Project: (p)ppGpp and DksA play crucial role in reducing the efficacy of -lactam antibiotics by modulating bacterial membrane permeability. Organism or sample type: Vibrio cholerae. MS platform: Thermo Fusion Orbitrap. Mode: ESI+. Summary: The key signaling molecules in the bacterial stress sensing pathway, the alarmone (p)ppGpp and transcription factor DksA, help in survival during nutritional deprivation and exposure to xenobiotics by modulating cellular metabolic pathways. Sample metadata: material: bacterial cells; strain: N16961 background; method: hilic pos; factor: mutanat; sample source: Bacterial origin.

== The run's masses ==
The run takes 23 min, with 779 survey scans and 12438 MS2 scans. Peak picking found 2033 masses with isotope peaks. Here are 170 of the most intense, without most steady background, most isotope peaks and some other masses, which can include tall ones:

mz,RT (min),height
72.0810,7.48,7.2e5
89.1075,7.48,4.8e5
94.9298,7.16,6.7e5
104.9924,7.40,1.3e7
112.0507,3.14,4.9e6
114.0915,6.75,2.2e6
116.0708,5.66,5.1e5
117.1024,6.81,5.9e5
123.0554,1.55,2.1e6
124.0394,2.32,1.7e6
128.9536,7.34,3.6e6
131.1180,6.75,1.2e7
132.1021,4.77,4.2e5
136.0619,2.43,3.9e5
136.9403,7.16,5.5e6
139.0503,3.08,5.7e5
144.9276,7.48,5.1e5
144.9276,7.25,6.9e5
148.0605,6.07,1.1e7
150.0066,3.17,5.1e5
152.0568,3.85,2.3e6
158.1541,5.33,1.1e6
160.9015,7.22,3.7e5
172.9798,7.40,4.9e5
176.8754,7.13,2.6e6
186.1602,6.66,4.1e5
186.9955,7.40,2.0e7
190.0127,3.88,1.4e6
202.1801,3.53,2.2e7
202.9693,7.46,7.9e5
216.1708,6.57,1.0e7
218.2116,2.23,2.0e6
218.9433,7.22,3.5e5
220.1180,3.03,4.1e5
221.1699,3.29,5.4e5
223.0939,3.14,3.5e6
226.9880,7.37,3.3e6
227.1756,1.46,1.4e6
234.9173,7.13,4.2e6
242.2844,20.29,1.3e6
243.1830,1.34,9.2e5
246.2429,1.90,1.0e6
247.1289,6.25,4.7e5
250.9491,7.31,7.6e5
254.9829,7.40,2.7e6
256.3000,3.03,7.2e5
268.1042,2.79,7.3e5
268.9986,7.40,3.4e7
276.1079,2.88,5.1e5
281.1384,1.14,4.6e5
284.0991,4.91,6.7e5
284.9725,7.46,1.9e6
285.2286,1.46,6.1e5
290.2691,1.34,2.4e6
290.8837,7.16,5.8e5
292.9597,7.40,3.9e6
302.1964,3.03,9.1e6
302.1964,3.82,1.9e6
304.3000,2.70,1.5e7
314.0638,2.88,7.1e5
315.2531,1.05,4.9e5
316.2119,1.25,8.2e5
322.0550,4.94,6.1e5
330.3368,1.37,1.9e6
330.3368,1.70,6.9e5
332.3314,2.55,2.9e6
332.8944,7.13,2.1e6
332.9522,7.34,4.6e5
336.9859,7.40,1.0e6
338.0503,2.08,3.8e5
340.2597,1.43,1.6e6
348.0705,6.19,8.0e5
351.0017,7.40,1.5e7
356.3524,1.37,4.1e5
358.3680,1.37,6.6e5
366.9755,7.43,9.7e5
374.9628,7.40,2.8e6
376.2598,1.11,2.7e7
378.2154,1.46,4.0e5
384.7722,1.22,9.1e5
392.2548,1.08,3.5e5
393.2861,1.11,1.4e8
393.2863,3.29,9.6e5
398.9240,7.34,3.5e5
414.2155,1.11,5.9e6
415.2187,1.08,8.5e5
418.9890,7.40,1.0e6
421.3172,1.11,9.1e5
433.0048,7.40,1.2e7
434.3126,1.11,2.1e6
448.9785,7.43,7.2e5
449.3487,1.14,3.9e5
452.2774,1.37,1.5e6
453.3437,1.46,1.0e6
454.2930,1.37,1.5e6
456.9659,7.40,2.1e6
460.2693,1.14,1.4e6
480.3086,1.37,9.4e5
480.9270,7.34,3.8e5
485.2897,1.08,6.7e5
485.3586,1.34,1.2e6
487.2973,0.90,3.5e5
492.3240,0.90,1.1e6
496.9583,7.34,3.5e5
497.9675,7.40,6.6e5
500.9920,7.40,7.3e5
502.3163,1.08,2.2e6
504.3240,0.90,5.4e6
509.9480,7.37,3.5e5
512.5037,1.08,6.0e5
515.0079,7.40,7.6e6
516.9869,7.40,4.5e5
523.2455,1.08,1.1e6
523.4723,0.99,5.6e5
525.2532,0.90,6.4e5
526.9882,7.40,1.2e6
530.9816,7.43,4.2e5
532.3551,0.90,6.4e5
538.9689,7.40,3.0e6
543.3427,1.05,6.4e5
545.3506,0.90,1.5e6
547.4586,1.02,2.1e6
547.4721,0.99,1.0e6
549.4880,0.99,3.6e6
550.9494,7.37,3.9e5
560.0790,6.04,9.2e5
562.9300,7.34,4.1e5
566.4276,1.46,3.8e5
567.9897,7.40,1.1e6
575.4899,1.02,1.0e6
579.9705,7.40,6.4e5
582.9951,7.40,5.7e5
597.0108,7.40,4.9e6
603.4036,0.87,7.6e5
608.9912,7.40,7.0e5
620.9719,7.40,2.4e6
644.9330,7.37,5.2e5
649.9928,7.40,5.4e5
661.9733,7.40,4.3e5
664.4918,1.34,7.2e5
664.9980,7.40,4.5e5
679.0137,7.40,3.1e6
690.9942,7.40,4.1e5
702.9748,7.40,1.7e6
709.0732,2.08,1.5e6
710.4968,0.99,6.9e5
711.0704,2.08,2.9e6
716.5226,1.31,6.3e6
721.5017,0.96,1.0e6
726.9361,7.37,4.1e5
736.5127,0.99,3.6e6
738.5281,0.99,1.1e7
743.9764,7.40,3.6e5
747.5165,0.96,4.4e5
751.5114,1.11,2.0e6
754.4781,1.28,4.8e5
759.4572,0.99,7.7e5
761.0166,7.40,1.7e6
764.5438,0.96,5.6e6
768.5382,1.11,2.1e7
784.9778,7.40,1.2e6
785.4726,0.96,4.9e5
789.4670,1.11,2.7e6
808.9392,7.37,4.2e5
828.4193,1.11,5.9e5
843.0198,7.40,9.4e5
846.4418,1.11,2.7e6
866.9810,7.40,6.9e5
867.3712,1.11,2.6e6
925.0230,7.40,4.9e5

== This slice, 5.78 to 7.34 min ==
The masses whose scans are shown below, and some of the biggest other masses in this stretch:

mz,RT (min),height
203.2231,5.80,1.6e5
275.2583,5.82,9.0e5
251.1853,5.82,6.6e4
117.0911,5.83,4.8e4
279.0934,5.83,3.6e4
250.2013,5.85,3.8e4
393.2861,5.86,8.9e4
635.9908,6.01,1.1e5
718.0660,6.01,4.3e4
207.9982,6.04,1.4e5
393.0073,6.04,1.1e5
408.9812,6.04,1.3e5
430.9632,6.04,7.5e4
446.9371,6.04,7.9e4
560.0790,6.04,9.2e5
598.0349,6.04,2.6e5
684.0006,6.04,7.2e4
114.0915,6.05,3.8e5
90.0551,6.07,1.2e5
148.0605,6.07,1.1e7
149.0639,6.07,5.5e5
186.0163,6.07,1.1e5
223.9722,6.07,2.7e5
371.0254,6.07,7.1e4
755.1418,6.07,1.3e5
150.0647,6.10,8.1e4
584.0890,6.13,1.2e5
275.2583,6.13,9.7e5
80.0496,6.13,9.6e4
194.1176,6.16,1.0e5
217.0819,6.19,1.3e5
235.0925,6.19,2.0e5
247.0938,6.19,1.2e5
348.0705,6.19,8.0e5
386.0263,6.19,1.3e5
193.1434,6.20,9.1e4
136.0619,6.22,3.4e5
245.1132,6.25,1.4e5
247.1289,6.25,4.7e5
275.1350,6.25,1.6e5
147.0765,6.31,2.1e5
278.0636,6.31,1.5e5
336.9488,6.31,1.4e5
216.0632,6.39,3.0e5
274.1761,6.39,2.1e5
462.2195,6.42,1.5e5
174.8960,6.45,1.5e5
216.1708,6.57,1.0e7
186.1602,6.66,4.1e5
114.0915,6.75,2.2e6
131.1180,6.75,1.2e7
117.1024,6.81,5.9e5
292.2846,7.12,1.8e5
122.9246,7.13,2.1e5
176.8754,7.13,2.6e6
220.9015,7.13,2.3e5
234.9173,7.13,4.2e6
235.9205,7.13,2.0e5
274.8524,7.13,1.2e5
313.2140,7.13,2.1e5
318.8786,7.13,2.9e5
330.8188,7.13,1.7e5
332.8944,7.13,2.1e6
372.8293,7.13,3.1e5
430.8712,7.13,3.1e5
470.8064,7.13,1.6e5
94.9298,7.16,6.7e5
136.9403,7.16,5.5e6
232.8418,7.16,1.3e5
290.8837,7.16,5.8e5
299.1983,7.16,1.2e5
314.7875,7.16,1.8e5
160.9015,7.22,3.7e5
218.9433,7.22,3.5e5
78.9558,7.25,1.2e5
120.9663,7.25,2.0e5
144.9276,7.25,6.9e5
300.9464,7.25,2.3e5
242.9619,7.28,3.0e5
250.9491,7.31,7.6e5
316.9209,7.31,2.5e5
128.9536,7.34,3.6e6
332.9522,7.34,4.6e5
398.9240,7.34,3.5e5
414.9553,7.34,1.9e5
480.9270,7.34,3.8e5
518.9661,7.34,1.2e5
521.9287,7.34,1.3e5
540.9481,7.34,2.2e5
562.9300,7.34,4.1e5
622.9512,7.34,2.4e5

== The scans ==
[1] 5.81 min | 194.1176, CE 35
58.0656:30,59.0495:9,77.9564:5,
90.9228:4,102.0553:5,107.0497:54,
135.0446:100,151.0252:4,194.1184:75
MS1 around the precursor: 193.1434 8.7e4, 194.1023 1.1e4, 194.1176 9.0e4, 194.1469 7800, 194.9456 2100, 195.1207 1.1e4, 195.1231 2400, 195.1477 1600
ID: Ion C11H16NO2+, likely [M]+ of C11H16NO2; structure open. Estimated probability 0.86.
Chance of each structure for C11H16NO2 [M]+:
- (4-carboxyphenyl)methyl-trimethylazanium, C[N+](C)(C)Cc1ccc(C(=O)O)cc1, p=0.56
- (3-carboxyphenyl)methyl-trimethylazanium, C[N+](C)(C)Cc1cccc(C(=O)O)c1, p=0.06
- other, p=0.38
Peak formulas, by exact mass:
- 58.0656 = C3H8N+
- 59.0495 = C3H7O+
- 102.0553 = C4H8NO2+ (C7H8 lost)
- 107.0497 = C7H7O+ (C4H9NO lost)
- 135.0446 = C8H7O2+ (C3H9N lost)
- 194.1184 = C11H16NO2+ (precursor)

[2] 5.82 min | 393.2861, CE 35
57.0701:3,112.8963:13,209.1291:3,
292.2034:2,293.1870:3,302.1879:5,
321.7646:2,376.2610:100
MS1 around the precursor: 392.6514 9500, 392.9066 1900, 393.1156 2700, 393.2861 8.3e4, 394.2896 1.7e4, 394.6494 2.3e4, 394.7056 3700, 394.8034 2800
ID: Tentatively CC(C)(C)C(=O)Nc1cc(NC(=O)C(C)(C)C)cc(NC(=O)C(C)(C)C)c1 or a related isomer (C21H33N3O3, [M+NH4]+). Estimated probability 0.51. Likely class: Benzene and substituted derivatives.
Chance of each structure for C21H33N3O3 [M+NH4]+:
- CC(C)(C)C(=O)Nc1cc(NC(=O)C(C)(C)C)cc(NC(=O)C(C)(C)C)c1, p=0.36
- other, p=0.64
Peak formulas, by exact mass:
- 376.2610 = C21H34N3O3+ (NH3 lost)

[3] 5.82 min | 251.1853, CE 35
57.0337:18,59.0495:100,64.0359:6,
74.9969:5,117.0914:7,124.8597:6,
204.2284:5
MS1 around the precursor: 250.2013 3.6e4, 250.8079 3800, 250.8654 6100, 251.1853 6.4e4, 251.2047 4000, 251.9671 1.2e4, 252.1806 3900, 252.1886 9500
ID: Tentatively Tetrapropylene glycol, CC(O)COC(C)COC(C)COC(C)CO or a related isomer (C12H26O5, [M+H]+). Estimated probability 0.51. Likely class: Organooxygen compounds.
Chance of each structure for C12H26O5 [M+H]+:
- Tetrapropylene glycol, CC(O)COC(C)COC(C)COC(C)CO, p=0.38
- CC(O)COCC(C)OC(C)COCC(C)O, p=0.07
- 1-[2-[2-(2-hydroxypropoxy)propoxy]propoxy]propan-2-ol, CC(O)COCC(C)OCC(C)OCC(C)O, p=0.06
- 3-[3-[3-(3-hydroxypropoxy)propoxy]propoxy]propan-1-ol, OCCCOCCCOCCCOCCCO, p=0.04
- other, p=0.45
Peak formulas, by exact mass:
- 57.0337 = C3H5O+
- 59.0495 = C3H7O+
- 117.0914 = C6H13O2+

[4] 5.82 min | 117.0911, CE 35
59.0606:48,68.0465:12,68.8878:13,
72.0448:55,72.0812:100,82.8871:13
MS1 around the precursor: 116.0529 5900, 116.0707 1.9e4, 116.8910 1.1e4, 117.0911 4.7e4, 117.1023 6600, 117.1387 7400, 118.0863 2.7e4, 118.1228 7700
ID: Ion formula probably C6H13O2+. Possibly formed in the source. Much of the strong signal is not assigned to this ion.

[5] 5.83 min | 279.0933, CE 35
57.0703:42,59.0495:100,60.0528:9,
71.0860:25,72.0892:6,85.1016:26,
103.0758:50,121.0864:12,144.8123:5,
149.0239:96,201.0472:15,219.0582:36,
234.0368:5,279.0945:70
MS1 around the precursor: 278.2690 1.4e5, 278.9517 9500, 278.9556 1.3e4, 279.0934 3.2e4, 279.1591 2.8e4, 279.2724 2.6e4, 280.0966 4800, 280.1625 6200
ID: Ion formula probably C18H16OP+. The spectrum may be mixed.

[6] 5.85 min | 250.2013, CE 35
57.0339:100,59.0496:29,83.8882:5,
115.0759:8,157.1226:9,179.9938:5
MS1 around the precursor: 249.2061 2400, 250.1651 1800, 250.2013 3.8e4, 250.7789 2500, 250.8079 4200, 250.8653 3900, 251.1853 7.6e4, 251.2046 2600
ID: Ion formula probably C12H28NO4+. Estimated probability 0.67.
Peak formulas, by exact mass:
- 57.0339 = C3H5O+
- 59.0496 = C3H7O+
- 115.0759 = C6H11O2+
- 157.1226 = C9H17O2+

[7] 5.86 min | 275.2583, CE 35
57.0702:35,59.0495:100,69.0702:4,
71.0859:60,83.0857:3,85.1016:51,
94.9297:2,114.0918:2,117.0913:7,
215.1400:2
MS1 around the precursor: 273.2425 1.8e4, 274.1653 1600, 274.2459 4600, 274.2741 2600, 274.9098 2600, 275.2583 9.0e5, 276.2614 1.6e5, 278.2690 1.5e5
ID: Ion C16H35O3+, likely [M+H]+ of C16H34O3; structure open. Estimated probability 0.99.
Chance of each structure for C16H34O3 [M+H]+:
- 1-(1-decoxypropan-2-yloxy)propan-2-ol, CCCCCCCCCCOCC(C)OCC(C)O, p=0.11
- CC(C)CCCC(C)CCOCC(C)OCC(C)O (in silico), p=0.08
- other, p=0.81
Peak formulas, by exact mass:
- 57.0702 = C4H9+
- 59.0495 = C3H7O+
- 69.0702 = C5H9+
- 71.0859 = C5H11+
- 85.1016 = C6H13+
- 117.0913 = C6H13O2+

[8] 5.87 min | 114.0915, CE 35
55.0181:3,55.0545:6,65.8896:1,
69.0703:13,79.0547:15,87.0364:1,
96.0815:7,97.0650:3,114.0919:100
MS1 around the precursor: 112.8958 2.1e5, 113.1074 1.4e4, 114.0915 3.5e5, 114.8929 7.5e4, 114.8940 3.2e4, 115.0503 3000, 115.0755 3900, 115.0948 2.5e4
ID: Composition C6H12NO+; not identified further. Estimated probability 1.00.
Peak formulas, by exact mass:
- 55.0181 = C3H3O+ (C3H9N lost)
- 55.0545 = C4H7+ (C2H5NO lost)
- 69.0703 = C5H9+ (CH3NO lost)
- 79.0547 = C6H7+ (H2O + NH3 lost)
- 96.0815 = C6H10N+ (H2O lost)
- 97.0650 = C6H9O+ (NH3 lost)
- 114.0919 = C6H12NO+ (precursor)

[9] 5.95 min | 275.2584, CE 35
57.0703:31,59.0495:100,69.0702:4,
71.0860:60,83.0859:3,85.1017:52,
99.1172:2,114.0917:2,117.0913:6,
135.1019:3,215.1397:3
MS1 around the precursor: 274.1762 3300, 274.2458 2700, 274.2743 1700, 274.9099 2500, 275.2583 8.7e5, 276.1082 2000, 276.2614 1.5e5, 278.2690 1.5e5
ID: Ion C16H35O3+, likely [M+H]+ of C16H34O3; structure open. Estimated probability 0.99.
Chance of each structure for C16H34O3 [M+H]+:
- 1-(1-decoxypropan-2-yloxy)propan-2-ol, CCCCCCCCCCOCC(C)OCC(C)O, p=0.11
- CC(C)CCCC(C)CCOCC(C)OCC(C)O (in silico), p=0.08
- other, p=0.81
Peak formulas, by exact mass:
- 57.0703 = C4H9+
- 59.0495 = C3H7O+
- 69.0702 = C5H9+
- 71.0860 = C5H11+
- 85.1017 = C6H13+
- 117.0913 = C6H13O2+

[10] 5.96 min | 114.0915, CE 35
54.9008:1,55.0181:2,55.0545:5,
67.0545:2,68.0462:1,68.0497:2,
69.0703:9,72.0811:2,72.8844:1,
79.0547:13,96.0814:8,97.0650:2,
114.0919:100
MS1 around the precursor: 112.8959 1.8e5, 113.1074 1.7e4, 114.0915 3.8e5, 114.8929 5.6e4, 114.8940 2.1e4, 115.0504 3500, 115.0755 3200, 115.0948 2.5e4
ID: Composition C6H12NO+; not identified further. Estimated probability 1.00.
Peak formulas, by exact mass:
- 55.0181 = C3H3O+ (C3H9N lost)
- 55.0545 = C4H7+ (C2H5NO lost)
- 67.0545 = C5H7+ (CH5NO lost)
- 68.0497 = C4H6N+ (C2H6O lost)
- 69.0703 = C5H9+ (CH3NO lost)
- 72.0811 = C4H10N+ (C2H2O lost)
- 79.0547 = C6H7+ (H2O + NH3 lost)
- 96.0814 = C6H10N+ (H2O lost)
- 97.0650 = C6H9O+ (NH3 lost)
- 114.0919 = C6H12NO+ (precursor)

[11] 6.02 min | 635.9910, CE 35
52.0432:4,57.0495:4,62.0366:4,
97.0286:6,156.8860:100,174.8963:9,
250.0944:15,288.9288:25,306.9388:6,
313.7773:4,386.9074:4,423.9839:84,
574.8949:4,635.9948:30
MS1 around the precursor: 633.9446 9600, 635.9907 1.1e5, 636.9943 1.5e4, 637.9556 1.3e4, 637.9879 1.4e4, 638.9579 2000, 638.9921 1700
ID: Likely inorganic or metal-containing ion. Estimated probability 0.80.

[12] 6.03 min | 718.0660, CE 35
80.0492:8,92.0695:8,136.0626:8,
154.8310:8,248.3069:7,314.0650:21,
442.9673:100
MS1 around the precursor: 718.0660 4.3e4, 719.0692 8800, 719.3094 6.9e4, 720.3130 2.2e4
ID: Ion formula probably C20H31KN3O19P2+. Estimated probability 0.71. Likely class: Pyrimidine nucleotides. A better scan would help confirm this.
Chance of each structure for C20H31N3O19P2 [M+K]+:
- UDP-N-acetylmuramic acid, CC(=O)NC1C(OP(=O)(O)OP(=O)(O)OCC2OC(n3ccc(=O)[nH]c3=O)C(O)C2O)OC(CO)C(O)C1OC(C)C(=O)O, p=0.14
- other, p=0.86
Peak formulas, by exact mass:
- 80.0492 = C5H6N+

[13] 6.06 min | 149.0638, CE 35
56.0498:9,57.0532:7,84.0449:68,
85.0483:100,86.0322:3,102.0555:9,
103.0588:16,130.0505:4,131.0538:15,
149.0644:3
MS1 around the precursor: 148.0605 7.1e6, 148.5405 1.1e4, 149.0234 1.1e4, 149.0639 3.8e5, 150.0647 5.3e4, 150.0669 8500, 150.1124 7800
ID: Composition C5H10NO4+; not identified further. The selected precursor is its M+1 isotope peak.

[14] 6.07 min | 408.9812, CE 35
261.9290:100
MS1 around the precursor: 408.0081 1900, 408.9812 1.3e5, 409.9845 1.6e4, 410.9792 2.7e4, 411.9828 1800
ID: Likely inorganic or metal-containing ion. Estimated probability 0.65.

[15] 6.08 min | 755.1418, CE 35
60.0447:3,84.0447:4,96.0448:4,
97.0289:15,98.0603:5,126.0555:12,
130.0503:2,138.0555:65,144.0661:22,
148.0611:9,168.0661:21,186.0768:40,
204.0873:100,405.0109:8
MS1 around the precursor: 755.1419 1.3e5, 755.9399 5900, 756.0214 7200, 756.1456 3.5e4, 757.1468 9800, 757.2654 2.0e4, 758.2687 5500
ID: Tentative formulas, best first: C30H31N2O21+, score 0.30. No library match.

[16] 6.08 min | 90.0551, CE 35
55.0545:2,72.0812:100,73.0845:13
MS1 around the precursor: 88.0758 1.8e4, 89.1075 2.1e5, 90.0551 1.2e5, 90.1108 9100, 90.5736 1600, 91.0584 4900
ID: Composition C3H8NO2+; not identified further. Much of the strong signal is not assigned to this ion.

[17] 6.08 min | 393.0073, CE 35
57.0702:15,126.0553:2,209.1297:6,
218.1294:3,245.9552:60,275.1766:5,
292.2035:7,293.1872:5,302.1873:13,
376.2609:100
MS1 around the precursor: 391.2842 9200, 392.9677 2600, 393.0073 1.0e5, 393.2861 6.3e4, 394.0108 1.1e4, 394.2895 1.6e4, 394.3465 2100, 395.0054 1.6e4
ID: Ion formula probably C15H15ClKN2O4S+. This ion alone may not settle the call. Much of the strong signal is not assigned to this ion.

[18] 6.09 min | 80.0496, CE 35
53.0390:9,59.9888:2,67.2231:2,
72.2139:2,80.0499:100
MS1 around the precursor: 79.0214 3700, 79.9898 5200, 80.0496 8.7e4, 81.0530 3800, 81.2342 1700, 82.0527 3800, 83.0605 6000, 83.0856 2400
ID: Composition C5H6N+; not identified further. A better scan would help confirm this. Estimated probability 0.98.
Peak formulas, by exact mass:
- 53.0390 = C4H5+ (HCN lost)
- 80.0499 = C5H6N+ (precursor)

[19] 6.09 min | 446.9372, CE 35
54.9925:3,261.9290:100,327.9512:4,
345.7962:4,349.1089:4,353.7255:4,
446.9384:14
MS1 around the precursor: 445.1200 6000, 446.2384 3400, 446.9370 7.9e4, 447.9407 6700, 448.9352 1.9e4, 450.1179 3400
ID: Likely inorganic or metal-containing ion. Estimated probability 0.65.

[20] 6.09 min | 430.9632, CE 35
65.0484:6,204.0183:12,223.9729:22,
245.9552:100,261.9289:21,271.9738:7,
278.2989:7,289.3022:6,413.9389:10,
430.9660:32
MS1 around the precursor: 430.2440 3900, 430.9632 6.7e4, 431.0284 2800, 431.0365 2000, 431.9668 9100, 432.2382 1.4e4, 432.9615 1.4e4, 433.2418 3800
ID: Likely inorganic or metal-containing ion. Estimated probability 0.80.

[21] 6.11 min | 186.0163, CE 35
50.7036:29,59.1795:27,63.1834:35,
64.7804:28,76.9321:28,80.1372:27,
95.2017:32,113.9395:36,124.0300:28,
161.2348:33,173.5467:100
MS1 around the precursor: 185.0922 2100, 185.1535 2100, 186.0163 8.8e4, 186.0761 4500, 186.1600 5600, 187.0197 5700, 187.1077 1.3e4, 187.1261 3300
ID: Composition C5H9KNO4+; not identified further. This ion alone may not settle the call. Much of the strong signal is not assigned to this ion.

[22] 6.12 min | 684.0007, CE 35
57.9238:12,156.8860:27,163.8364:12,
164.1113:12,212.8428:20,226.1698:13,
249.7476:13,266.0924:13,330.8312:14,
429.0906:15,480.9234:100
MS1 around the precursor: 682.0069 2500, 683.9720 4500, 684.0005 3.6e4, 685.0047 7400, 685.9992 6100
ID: Likely inorganic or metal-containing ion. Estimated probability 0.65.

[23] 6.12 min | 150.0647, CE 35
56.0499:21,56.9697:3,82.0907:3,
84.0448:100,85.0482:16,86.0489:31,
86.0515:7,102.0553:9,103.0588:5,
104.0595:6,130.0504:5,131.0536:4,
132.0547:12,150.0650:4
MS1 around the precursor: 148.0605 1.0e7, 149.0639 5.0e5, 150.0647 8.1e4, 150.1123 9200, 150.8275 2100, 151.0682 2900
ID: Precursor loses H2O to 132.0547, CH2O2 + H2O to 86.0489. No confident formula. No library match.

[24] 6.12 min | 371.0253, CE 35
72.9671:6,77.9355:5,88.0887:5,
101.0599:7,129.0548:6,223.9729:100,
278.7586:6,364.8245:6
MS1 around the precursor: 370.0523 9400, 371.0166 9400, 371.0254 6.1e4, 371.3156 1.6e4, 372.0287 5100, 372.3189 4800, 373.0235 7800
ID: Ion formula probably C6H17N2O12P2+. Estimated probability 0.59.
Peak formulas, by exact mass:
- 101.0599 = C5H9O2+
- 129.0548 = C6H9O3+
- 223.9729 = CH8NO8P2+

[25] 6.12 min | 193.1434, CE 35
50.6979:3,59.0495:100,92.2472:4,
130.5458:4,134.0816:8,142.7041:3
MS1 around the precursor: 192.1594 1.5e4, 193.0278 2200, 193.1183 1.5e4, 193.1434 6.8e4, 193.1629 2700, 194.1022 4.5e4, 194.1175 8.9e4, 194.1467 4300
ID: Composition C9H21O4+; not identified further. A better scan would help confirm this. Estimated probability 0.95.
Chance of each structure for C9H20O4 [M+H]+:
- 3-[3-(3-hydroxypropoxy)propoxy]propan-1-ol, OCCCOCCCOCCCO, p=0.12
- CC(CO)OCCCOCCCO (in silico), p=0.07
- CCOCCC(OCC)OCCO (in silico), p=0.03
- other, p=0.78
Peak formulas, by exact mass:
- 59.0495 = C3H7O+

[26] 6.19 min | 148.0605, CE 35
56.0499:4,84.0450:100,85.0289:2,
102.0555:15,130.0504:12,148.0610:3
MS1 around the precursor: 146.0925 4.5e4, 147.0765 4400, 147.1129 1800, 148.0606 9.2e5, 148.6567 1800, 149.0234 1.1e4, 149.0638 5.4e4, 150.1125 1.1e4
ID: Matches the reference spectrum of glutamic acid. Formula C5H9NO4, ion [M+H]+, structure NC(CCC(=O)O)C(=O)O. Belongs to Organic acids and derivatives / Carboxylic acids and derivatives.
Peak formulas, by exact mass:
- 56.0499 = C3H6N+ (C2H4O4 lost)
- 84.0450 = C4H6NO+ (CH2O2 + H2O lost)
- 85.0289 = C4H5O2+ (CH5NO2 lost)
- 102.0555 = C4H8NO2+ (CH2O2 lost)
- 130.0504 = C5H8NO3+ (H2O lost)
- 148.0610 = C5H10NO4+ (precursor)

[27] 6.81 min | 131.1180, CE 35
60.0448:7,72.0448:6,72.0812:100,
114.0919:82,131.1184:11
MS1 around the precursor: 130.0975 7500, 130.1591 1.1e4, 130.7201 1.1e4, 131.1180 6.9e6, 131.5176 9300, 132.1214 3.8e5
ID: Likely N-acetylputrescine, CC(=O)NCCCCN (C6H14N2O, [M+H]+). Estimated probability 0.83. Likely class: Carboximidic acids and derivatives.
Chance of each structure for C6H14N2O [M+H]+:
- N-acetylputrescine, CC(=O)NCCCCN, p=0.83
- other, p=0.17
Peak formulas, by exact mass:
- 60.0448 = C2H6NO+ (C4H9N lost)
- 72.0448 = C3H6NO+ (C3H9N lost)
- 72.0812 = C4H10N+ (C2H5NO lost)
- 114.0919 = C6H12NO+ (NH3 lost)
- 131.1184 = C6H15N2O+ (precursor)

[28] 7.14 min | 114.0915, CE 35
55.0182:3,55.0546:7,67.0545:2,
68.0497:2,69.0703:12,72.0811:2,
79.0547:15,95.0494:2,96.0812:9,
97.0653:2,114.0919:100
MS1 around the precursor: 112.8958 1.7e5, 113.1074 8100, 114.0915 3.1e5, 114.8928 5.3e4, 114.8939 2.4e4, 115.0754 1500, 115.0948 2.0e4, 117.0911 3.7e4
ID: This mass peaks at the same time as that of scan 27, and the two masses fit one molecule, C6H14N2O, as [M+H]+ there and [M+H-NH3]+ here. That would make the ion C6H12NO+.
Peak formulas, by exact mass:
- 55.0182 = C3H3O+ (C3H9N lost)
- 55.0546 = C4H7+ (C2H5NO lost)
- 67.0545 = C5H7+ (CH5NO lost)
- 68.0497 = C4H6N+ (C2H6O lost)
- 69.0703 = C5H9+ (CH3NO lost)
- 72.0811 = C4H10N+ (C2H2O lost)
- 79.0547 = C6H7+ (H2O + NH3 lost)
- 96.0812 = C6H10N+ (H2O lost)
- 97.0653 = C6H9O+ (NH3 lost)
- 114.0919 = C6H12NO+ (precursor)

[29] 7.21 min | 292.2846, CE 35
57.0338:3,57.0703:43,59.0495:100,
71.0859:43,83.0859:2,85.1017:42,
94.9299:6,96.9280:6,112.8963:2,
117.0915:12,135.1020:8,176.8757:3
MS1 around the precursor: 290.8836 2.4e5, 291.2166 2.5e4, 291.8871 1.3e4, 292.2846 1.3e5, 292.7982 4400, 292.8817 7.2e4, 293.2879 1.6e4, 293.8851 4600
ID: Ion C16H38NO3+, likely [M+NH4]+ of C16H34O3; structure open. Estimated probability 0.95.
Peak formulas, by exact mass:
- 57.0703 = C4H9+
- 59.0495 = C3H7O+
- 71.0859 = C5H11+
- 85.1017 = C6H13+
- 117.0915 = C6H13O2+
- 135.1020 = C6H15O3+

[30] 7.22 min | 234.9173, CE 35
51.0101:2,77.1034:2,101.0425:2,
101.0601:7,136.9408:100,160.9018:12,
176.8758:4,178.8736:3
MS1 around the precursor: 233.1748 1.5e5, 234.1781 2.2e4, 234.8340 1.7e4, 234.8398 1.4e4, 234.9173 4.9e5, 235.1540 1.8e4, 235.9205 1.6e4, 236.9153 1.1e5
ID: Likely inorganic or metal-containing ion. Estimated probability 0.80.

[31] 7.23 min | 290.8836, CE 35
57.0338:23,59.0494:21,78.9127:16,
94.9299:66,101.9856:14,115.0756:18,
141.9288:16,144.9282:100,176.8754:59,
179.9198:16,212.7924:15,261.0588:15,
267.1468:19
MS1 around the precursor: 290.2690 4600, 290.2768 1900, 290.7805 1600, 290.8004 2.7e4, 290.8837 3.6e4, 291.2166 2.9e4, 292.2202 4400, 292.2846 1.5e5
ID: Likely inorganic or metal-containing ion. Estimated probability 0.65. The spectrum may be mixed.

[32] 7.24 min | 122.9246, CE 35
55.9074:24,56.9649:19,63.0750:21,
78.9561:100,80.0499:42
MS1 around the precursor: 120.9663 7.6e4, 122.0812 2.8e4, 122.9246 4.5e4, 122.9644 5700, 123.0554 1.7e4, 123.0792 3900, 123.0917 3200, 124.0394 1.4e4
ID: Likely inorganic or metal-containing ion. Estimated probability 0.65.

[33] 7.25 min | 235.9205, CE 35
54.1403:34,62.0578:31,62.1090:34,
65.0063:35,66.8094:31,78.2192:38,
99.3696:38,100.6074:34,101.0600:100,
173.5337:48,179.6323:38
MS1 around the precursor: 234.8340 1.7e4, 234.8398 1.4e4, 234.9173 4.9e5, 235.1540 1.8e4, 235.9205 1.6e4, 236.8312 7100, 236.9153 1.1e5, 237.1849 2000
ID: Likely inorganic or metal-containing ion. A better scan would help confirm this. Estimated probability 0.78.

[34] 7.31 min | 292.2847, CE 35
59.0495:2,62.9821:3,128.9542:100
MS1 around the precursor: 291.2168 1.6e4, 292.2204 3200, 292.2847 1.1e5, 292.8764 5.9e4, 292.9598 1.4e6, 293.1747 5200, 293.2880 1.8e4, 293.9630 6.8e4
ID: Composition C16H38NO3+; not identified further. A better scan would help confirm this. Much of the strong signal is not assigned to this ion. The spectrum may be mixed.

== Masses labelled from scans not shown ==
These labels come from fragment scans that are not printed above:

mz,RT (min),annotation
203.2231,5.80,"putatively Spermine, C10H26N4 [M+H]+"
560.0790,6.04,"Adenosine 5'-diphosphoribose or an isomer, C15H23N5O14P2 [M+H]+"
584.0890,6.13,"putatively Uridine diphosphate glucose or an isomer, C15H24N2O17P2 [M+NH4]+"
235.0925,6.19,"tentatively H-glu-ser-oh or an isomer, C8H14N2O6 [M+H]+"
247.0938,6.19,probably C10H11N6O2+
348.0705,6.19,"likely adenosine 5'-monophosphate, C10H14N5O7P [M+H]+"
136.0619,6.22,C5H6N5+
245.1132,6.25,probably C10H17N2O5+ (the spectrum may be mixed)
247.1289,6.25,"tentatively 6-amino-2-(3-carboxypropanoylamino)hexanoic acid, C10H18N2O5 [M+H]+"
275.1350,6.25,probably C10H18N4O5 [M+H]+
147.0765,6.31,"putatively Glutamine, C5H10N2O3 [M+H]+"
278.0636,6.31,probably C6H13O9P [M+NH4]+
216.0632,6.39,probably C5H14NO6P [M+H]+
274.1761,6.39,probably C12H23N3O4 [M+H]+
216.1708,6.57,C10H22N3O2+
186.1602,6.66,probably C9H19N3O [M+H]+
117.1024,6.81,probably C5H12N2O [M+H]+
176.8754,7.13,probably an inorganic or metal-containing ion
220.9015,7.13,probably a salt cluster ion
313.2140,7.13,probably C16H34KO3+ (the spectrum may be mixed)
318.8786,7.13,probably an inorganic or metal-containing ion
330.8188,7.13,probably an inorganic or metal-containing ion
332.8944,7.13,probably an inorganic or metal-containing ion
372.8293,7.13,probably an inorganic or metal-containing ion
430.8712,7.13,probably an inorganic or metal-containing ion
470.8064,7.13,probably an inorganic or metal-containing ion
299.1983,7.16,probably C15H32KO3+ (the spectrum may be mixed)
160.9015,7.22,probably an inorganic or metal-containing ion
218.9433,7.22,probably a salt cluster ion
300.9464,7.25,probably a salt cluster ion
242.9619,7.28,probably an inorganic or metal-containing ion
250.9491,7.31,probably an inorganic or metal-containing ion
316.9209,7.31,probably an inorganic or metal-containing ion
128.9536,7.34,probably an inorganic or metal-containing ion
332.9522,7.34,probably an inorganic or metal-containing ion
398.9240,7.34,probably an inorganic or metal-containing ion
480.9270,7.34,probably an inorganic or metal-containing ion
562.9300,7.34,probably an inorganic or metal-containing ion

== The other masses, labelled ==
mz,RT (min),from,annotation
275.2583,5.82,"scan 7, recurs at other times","probably C16H34O3 [M+H]+ (perhaps background, or a peak's tail)"
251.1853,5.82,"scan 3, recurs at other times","tentatively Tetrapropylene glycol or an isomer, C12H26O5 [M+H]+, usually a lab contaminant (perhaps background, or a peak's tail)"
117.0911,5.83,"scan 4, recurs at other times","tentatively C6H13O2+ (the spectrum may be mixed) (perhaps background, or a peak's tail)"
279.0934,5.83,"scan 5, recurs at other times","tentatively C18H16OP+ (the spectrum may be mixed) (perhaps background, or a peak's tail)"
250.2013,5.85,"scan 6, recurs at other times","tentatively C12H28NO4+ (perhaps background, or a peak's tail)"
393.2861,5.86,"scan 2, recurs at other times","tentatively CC(C)(C)C(=O)Nc1cc(NC(=O)C(C)(C)C)cc(NC(=O)C(C)(C)C)c1 or an isomer, C21H33N3O3 [M+NH4]+, usually a lab contaminant (perhaps background, or a peak's tail)"
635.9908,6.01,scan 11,probably an inorganic or metal-containing ion
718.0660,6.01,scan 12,tentatively C20H31KN3O19P2+
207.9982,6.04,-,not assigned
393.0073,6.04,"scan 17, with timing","tentatively C15H15ClKN2O4S+ (the spectrum may be mixed), though it may just be [M+Na]+ of the molecule that gives 371.0254 (tentatively C6H16N2O12P2)"
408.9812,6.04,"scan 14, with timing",probably [M+K]+ of the molecule that gives 371.0254 (tentatively C6H16N2O12P2)
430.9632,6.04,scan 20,probably an inorganic or metal-containing ion
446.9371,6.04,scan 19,probably an inorganic or metal-containing ion
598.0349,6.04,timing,probably [M+K]+ of the molecule that gives 560.0790 (Adenosine 5'-diphosphoribose or an isomer)
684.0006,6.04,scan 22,probably an inorganic or metal-containing ion
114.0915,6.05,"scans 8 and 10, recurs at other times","C6H12NO+ (perhaps background, or a peak's tail)"
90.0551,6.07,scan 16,probably C3H8NO2+ (the spectrum may be mixed)
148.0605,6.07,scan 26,"putatively glutamic acid, C5H9NO4 [M+H]+"
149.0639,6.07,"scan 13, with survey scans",probably an isotope peak of 148.0605
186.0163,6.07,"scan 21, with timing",probably [M+K]+ of the molecule that gives 148.0605 (putatively glutamic acid)
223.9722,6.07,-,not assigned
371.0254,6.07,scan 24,"tentatively C6H17N2O12P2+, which with 408.9812 fits [M+H]+ of C6H16N2O12P2"
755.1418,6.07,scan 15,not assigned
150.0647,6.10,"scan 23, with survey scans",probably an isotope peak of 148.0605
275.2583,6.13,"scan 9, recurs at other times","probably C16H34O3 [M+H]+ (perhaps background, or a peak's tail)"
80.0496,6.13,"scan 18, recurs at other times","probably C5H6N+ (perhaps background, or a peak's tail)"
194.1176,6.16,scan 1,probably C11H16NO2 [M]+
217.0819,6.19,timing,probably [M+H-H2O]+ of the molecule that gives 235.0925 (tentatively H-glu-ser-oh or an isomer)
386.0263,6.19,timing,probably [M+K]+ of the molecule that gives 348.0705 (likely adenosine 5'-monophosphate)
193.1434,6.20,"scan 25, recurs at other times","probably C9H21O4+ (perhaps background, or a peak's tail)"
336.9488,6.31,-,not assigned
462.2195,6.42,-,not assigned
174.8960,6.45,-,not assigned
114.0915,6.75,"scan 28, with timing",probably [M+H-NH3]+ of the molecule that gives 131.1180 (likely N-acetylputrescine)
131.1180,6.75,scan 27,"likely N-acetylputrescine, C6H14N2O [M+H]+"
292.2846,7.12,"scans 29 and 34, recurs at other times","probably C16H34O3 [M+NH4]+ (perhaps background, or a peak's tail)"
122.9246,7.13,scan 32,probably an inorganic or metal-containing ion
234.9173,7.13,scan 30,probably an inorganic or metal-containing ion
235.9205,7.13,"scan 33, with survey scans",probably an isotope peak of 234.9173
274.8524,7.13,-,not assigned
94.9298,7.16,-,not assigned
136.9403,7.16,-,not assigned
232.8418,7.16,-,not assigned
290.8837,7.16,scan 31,probably an inorganic or metal-containing ion
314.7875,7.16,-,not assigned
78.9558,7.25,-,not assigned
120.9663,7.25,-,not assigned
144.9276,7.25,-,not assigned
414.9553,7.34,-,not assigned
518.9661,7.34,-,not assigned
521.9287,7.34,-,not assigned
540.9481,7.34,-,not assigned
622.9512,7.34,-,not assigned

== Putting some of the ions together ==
- At 6.04 min, 2 masses probably come from one molecule, Adenosine 5'-diphosphoribose or an isomer (C15H23N5O14P2): 560.0790 [M+H]+ and 598.0349 [M+K]+.
- At 6.07 min, 2 masses probably come from one molecule, putatively glutamic acid (C5H9NO4): 148.0605 [M+H]+ and 186.0163 [M+K]+.
- At 6.07 min, 2 masses probably come from one molecule, C6H16N2O12P2: 371.0254 [M+H]+ and 408.9812 [M+K]+.
- At 6.19 min, 2 masses probably come from one molecule, likely adenosine 5'-monophosphate (C10H14N5O7P): 348.0705 [M+H]+ and 386.0263 [M+K]+.
- At 6.19 min, 2 masses probably come from one molecule, tentatively H-glu-ser-oh or an isomer (C8H14N2O6): 235.0925 [M+H]+ and 217.0819 [M+H-H2O]+.
- At 6.75 min, 2 masses probably come from one molecule, likely N-acetylputrescine (C6H14N2O): 131.1180 [M+H]+ and 114.0915 [M+H-NH3]+.